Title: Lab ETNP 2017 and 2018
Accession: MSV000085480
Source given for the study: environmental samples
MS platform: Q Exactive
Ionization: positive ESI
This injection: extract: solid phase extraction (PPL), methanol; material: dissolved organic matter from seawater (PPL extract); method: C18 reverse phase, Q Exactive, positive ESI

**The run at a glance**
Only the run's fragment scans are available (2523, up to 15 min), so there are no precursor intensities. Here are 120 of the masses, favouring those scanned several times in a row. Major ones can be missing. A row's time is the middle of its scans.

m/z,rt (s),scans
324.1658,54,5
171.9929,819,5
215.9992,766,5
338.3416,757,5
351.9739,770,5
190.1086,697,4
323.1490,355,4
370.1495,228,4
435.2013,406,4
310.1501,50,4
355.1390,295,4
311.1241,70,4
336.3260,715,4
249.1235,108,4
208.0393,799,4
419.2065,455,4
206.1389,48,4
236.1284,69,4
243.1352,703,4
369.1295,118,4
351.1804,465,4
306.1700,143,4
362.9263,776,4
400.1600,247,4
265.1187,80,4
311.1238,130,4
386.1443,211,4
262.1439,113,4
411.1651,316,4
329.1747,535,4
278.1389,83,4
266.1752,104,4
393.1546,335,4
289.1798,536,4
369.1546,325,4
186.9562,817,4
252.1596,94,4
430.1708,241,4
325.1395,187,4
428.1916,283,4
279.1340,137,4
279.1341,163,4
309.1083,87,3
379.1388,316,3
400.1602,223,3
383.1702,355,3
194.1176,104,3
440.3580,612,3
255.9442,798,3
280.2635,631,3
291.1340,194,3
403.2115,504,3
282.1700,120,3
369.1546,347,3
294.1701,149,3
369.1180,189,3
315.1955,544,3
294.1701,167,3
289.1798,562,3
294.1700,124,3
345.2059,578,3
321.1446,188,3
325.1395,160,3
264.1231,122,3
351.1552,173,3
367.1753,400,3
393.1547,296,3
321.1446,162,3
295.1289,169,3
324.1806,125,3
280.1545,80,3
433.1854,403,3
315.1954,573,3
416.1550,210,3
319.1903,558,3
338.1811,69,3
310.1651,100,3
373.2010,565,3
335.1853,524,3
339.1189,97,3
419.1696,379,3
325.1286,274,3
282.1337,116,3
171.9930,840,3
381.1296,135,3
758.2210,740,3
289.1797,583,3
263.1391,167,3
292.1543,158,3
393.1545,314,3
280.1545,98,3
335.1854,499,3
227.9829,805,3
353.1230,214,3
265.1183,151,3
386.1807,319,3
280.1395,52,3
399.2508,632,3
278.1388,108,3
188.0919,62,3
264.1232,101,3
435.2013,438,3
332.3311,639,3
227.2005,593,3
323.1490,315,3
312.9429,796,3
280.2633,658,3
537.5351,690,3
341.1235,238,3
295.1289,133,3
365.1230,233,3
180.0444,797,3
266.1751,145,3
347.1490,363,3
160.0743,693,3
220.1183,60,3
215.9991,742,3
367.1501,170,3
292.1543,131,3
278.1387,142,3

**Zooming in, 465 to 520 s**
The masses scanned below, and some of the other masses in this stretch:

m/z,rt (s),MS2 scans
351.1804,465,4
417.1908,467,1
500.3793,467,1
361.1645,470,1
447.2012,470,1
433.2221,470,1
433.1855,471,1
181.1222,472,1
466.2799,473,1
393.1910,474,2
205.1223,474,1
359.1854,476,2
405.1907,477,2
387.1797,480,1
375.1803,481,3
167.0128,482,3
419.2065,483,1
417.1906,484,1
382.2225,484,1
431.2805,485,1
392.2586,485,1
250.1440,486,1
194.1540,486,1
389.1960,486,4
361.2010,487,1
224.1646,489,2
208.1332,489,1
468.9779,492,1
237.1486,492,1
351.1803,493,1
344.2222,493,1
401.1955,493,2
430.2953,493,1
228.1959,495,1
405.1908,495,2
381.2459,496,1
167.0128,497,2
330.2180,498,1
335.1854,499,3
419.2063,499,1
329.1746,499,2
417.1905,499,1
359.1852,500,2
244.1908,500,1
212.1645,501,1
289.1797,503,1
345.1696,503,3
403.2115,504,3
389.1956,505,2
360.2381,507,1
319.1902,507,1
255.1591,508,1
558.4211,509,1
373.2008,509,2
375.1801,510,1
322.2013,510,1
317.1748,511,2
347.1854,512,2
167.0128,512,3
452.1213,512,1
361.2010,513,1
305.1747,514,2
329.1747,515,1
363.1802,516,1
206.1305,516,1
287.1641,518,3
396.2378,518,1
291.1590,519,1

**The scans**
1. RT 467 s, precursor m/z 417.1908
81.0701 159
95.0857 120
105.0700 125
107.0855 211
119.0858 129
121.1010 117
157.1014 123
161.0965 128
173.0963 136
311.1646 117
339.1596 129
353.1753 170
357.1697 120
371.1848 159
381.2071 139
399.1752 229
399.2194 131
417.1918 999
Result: Losses from the precursor: CH2O2 to 371.1848, C2H4O2 to 357.1697, CH2O2 + H2O to 353.1753. Fragment formulas: 371.1848 C22H27O5+, 353.1753 C22H25O4+, 107.0855 C8H11+. Ion formula C23H29O7+; adduct and structure open.

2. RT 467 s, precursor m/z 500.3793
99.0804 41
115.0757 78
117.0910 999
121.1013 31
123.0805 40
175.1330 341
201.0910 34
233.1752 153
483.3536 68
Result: Fragments: 175.1330 C9H19O3+, 117.0910 C6H13O2+. Likely PPG (8), CC(O)COC(C)COC(C)COC(C)COC(C)COC(C)COC(C)COC(C)CO (C24H50O9, [M+NH4]+). Class: Organooxygen compounds.
Candidates for C24H50O9 [M+NH4]+, with the chance of each:
PPG (8), CC(O)COC(C)COC(C)COC(C)COC(C)COC(C)COC(C)COC(C)CO, p=0.74
OCCCOCCCOCCCOCCCOCCCOCCCOCCCOCCCO, p=0.05
CC(O)COC(C)COC(C)COC(C)COCC(C)OCC(C)OCC(C)OCC(C)O, p=0.04
something else, p=0.17

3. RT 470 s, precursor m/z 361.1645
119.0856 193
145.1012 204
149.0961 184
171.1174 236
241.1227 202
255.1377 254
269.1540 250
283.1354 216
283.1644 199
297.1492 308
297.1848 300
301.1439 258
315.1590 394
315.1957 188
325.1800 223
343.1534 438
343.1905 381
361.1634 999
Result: Losses from the precursor: H2O to 343.1534, CH2O2 to 315.1590, C2H4O2 to 301.1439, CH2O2 + H2O to 297.1492. Fragment formulas: 343.1534 C20H23O5+, 315.1590 C19H23O4+, 301.1439 C18H21O4+, 297.1492 C19H21O3+. C20H25O6+; most likely C20H24O6 as [M+H]+. No structure assigned.

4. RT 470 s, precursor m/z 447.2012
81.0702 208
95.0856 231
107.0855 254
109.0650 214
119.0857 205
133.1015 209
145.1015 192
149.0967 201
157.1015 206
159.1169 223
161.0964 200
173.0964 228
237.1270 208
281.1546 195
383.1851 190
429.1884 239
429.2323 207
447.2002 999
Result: Losses from the precursor: CH2O2 + H2O to 383.1851. Assigned ions: 173.0964 C12H13O+, 107.0855 C8H11+, 95.0856 C7H11+. C24H31O8+; most likely C24H30O8 as [M+H]+. No structure assigned.

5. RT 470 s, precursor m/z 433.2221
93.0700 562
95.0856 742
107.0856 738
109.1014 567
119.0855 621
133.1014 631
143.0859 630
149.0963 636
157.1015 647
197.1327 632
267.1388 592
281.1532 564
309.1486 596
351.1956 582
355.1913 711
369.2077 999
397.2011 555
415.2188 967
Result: Losses from the precursor: 2 H2O to 397.2011. Ion formula probably C24H33O7+.

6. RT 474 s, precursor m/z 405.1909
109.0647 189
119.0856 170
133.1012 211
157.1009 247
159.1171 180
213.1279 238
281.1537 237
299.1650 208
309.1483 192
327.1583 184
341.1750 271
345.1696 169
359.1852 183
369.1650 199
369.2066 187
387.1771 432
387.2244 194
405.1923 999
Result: Losses from the precursor: CH2O2 to 359.1852, C2H4O2 to 345.1696, CH2O2 + H2O to 341.1750. C22H29O7+; most likely C22H28O7 as [M+H]+. No structure assigned.

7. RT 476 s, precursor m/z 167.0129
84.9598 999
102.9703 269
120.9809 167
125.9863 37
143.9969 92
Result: Reads as inorganic or metal-containing ion.

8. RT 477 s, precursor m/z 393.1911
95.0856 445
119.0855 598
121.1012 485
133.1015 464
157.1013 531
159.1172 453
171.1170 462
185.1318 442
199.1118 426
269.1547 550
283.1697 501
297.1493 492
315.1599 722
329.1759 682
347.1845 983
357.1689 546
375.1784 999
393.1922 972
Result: Losses from the precursor: CH2O2 + H2O to 329.1759. C21H29O7+; most likely C21H28O7 as [M+H]+. No structure assigned.

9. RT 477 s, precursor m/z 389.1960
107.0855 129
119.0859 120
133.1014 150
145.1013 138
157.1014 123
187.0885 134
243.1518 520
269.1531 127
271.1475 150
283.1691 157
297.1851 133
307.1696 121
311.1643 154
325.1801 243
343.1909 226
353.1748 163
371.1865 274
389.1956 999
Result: Losses from the precursor: H2O to 371.1865, 2 H2O to 353.1748, CH2O2 to 343.1909, CH2O2 + H2O to 325.1801. C22H29O6+; most likely C22H28O6 as [M+H]+. No structure assigned.

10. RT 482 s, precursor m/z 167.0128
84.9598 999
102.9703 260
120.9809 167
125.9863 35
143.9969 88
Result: Reads as inorganic or metal-containing ion.

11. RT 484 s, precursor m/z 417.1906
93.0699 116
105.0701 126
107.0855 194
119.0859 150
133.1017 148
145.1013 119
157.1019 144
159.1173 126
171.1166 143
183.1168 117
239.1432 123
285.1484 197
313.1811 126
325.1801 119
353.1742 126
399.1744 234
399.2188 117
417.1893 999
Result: Losses from the precursor: CH2O2 + H2O to 353.1742, C5H8O4 to 285.1484. Ion formula probably C23H29O7+.

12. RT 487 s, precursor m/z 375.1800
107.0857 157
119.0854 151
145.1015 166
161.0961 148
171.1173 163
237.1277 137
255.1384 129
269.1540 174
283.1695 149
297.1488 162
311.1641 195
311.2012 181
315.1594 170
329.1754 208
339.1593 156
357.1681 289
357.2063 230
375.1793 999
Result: Losses from the precursor: 2 H2O to 339.1593, CH2O2 to 329.1754, C2H4O2 to 315.1594, CH2O2 + H2O to 311.1641. Ion formula C21H27O6+; adduct and structure open.

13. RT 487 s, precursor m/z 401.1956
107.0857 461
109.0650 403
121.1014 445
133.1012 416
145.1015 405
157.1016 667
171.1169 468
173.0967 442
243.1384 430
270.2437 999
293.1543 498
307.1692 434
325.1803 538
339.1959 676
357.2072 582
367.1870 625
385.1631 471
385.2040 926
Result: Ion formula probably C23H29O6+.

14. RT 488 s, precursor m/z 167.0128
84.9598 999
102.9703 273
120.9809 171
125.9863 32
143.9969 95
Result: Reads as inorganic or metal-containing ion.

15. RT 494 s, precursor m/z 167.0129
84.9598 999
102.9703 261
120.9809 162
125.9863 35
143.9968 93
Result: Reads as inorganic or metal-containing ion.

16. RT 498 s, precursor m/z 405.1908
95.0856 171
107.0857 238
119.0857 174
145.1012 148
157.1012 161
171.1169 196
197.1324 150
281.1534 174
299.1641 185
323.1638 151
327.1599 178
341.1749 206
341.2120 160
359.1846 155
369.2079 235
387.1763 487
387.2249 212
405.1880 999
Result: Losses from the precursor: CH2O2 to 359.1846, CH2O2 + H2O to 341.1749. Fragments with one fitting formula: 171.1169 C13H15+, 157.1012 C12H13+, 119.0857 C9H11+, 107.0857 C8H11+, 95.0856 C7H11+.

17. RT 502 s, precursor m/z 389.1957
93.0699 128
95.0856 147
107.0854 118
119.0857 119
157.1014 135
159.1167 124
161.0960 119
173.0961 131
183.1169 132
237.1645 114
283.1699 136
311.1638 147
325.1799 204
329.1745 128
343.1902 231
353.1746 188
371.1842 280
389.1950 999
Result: Losses from the precursor: H2O to 371.1842, 2 H2O to 353.1746, CH2O2 to 343.1902, CH2O2 + H2O to 325.1799. C22H29O6+; most likely C22H28O6 as [M+H]+. No structure assigned.
Candidates for C22H28O6 [M+H]+, with the chance of each:
Quassin, COC1=CC(C)C2CC3OC(=O)CC4C(C)=C(OC)C(=O)C(C2(C)C1=O)C34C, p=0.45
COC1=CC(C)C2CC3OC(=O)C=C4C(C)C5OCOC5C(C43C)C2(C)C1=O, p=0.07
something else, p=0.48

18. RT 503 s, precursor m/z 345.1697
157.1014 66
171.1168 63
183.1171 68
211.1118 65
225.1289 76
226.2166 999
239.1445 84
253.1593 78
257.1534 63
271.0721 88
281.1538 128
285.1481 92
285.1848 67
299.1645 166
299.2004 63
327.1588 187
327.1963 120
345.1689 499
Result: Losses from the precursor: H2O to 327.1588, CH2O2 to 299.1645, CH2O2 + H2O to 281.1538. Ion formula C20H25O5+; adduct and structure open. Much of the strong signal is not assigned to this ion.

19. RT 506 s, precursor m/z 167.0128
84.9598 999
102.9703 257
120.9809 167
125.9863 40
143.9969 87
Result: Reads as inorganic or metal-containing ion.

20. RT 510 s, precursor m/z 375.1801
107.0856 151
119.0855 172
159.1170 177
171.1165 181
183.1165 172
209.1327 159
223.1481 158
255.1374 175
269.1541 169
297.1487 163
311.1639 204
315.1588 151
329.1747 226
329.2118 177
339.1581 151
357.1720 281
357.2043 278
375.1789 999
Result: Losses from the precursor: 2 H2O to 339.1581, CH2O2 to 329.1747, C2H4O2 to 315.1588, CH2O2 + H2O to 311.1639. Ion formula C21H27O6+; adduct and structure open.

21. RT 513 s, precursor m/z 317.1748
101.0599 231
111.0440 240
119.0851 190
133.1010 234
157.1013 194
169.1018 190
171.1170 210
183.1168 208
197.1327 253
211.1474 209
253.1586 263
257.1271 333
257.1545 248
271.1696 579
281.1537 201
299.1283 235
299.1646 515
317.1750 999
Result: Ion formula C19H25O4+; adduct and structure open.

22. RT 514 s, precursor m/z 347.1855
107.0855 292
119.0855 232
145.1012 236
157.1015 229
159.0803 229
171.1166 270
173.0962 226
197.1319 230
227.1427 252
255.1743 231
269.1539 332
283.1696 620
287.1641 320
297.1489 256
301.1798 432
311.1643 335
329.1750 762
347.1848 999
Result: Ion formula C20H27O5+; adduct and structure open.

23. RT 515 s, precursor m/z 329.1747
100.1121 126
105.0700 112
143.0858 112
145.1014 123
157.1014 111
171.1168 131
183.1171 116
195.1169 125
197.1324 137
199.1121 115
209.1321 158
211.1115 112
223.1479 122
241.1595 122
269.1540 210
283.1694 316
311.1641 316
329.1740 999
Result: Fragments: 311.1641 C20H23O3+, 283.1694 C19H23O2+, 269.1540 C18H21O2+. Ion formula C20H25O4+; adduct and structure open.

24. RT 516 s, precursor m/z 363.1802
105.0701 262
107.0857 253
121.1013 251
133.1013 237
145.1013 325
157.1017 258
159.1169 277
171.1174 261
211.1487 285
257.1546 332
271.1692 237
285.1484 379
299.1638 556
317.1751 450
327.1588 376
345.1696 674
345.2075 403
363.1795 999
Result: C20H27O6+; most likely C20H26O6 as [M+H]+. No structure assigned.

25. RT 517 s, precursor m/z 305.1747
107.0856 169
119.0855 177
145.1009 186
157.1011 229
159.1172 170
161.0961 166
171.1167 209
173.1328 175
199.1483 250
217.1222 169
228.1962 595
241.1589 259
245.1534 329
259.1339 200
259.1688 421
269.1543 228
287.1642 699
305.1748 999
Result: Fragment formulas: 287.1642 C18H23O3+, 259.1688 C17H23O2+, 245.1534 C16H21O2+. Ion formula C18H25O4+; adduct and structure open.

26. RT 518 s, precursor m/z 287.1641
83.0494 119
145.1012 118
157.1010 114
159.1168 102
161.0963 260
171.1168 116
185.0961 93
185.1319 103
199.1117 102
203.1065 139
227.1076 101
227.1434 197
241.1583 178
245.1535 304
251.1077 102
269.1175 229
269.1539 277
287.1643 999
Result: Ion formula C18H23O3+; adduct and structure open.

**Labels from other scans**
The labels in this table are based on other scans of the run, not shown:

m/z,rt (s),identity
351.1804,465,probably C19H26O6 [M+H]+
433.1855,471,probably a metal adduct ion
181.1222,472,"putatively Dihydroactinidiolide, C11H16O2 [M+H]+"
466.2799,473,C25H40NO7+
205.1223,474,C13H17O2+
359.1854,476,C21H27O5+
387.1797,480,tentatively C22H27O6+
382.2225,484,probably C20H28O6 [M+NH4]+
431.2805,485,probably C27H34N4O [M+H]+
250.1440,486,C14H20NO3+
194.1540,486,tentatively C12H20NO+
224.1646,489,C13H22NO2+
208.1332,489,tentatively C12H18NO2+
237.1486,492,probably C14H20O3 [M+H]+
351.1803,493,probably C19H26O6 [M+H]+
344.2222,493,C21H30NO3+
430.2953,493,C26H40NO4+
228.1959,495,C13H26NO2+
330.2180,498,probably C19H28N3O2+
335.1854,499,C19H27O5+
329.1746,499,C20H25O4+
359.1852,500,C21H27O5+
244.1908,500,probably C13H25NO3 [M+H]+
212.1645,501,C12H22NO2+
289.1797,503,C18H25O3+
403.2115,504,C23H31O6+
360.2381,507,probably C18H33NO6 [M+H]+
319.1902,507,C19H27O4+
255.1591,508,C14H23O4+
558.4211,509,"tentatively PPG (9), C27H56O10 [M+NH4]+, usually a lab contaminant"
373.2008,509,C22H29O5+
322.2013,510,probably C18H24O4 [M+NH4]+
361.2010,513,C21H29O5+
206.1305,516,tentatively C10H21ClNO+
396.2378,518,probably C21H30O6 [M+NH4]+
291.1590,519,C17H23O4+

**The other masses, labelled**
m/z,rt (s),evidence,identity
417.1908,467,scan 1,C23H29O7+
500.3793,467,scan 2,"likely PPG (8), C24H50O9 [M+NH4]+, usually a lab contaminant"
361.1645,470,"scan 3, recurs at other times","probably C20H24O6 [M+H]+ (perhaps background, or a peak's tail)"
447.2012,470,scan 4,probably C24H30O8 [M+H]+
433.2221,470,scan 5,tentatively C24H33O7+
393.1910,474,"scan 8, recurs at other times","probably C21H28O7 [M+H]+ (perhaps background, or a peak's tail)"
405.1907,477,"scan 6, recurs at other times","probably C22H28O7 [M+H]+ (perhaps background, or a peak's tail)"
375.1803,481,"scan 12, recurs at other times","C21H27O6+ (perhaps background, or a peak's tail)"
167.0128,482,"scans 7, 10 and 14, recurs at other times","probably an inorganic or metal-containing ion (perhaps background, or a peak's tail)"
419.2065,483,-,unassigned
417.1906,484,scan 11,tentatively C23H29O7+
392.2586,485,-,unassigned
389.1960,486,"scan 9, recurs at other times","probably C22H28O6 [M+H]+ (perhaps background, or a peak's tail)"
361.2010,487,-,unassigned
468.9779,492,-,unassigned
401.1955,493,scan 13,tentatively C23H29O6+
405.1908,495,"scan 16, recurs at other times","unassigned (perhaps background, or a peak's tail)"
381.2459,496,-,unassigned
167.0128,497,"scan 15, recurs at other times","probably an inorganic or metal-containing ion (perhaps background, or a peak's tail)"
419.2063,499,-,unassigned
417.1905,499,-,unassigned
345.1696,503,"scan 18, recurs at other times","probably C20H25O5+ (the spectrum may be mixed) (perhaps background, or a peak's tail)"
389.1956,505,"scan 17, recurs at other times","probably C22H28O6 [M+H]+ (perhaps background, or a peak's tail)"
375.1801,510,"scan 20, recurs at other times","C21H27O6+ (perhaps background, or a peak's tail)"
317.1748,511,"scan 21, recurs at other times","C19H25O4+ (perhaps background, or a peak's tail)"
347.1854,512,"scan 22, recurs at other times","C20H27O5+ (perhaps background, or a peak's tail)"
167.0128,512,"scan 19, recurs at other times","probably an inorganic or metal-containing ion (perhaps background, or a peak's tail)"
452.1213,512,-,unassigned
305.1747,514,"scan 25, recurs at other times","C18H25O4+ (perhaps background, or a peak's tail)"
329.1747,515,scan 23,C20H25O4+
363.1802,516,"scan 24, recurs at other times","probably C20H26O6 [M+H]+ (perhaps background, or a peak's tail)"
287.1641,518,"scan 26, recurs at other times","C18H23O3+ (perhaps background, or a peak's tail)"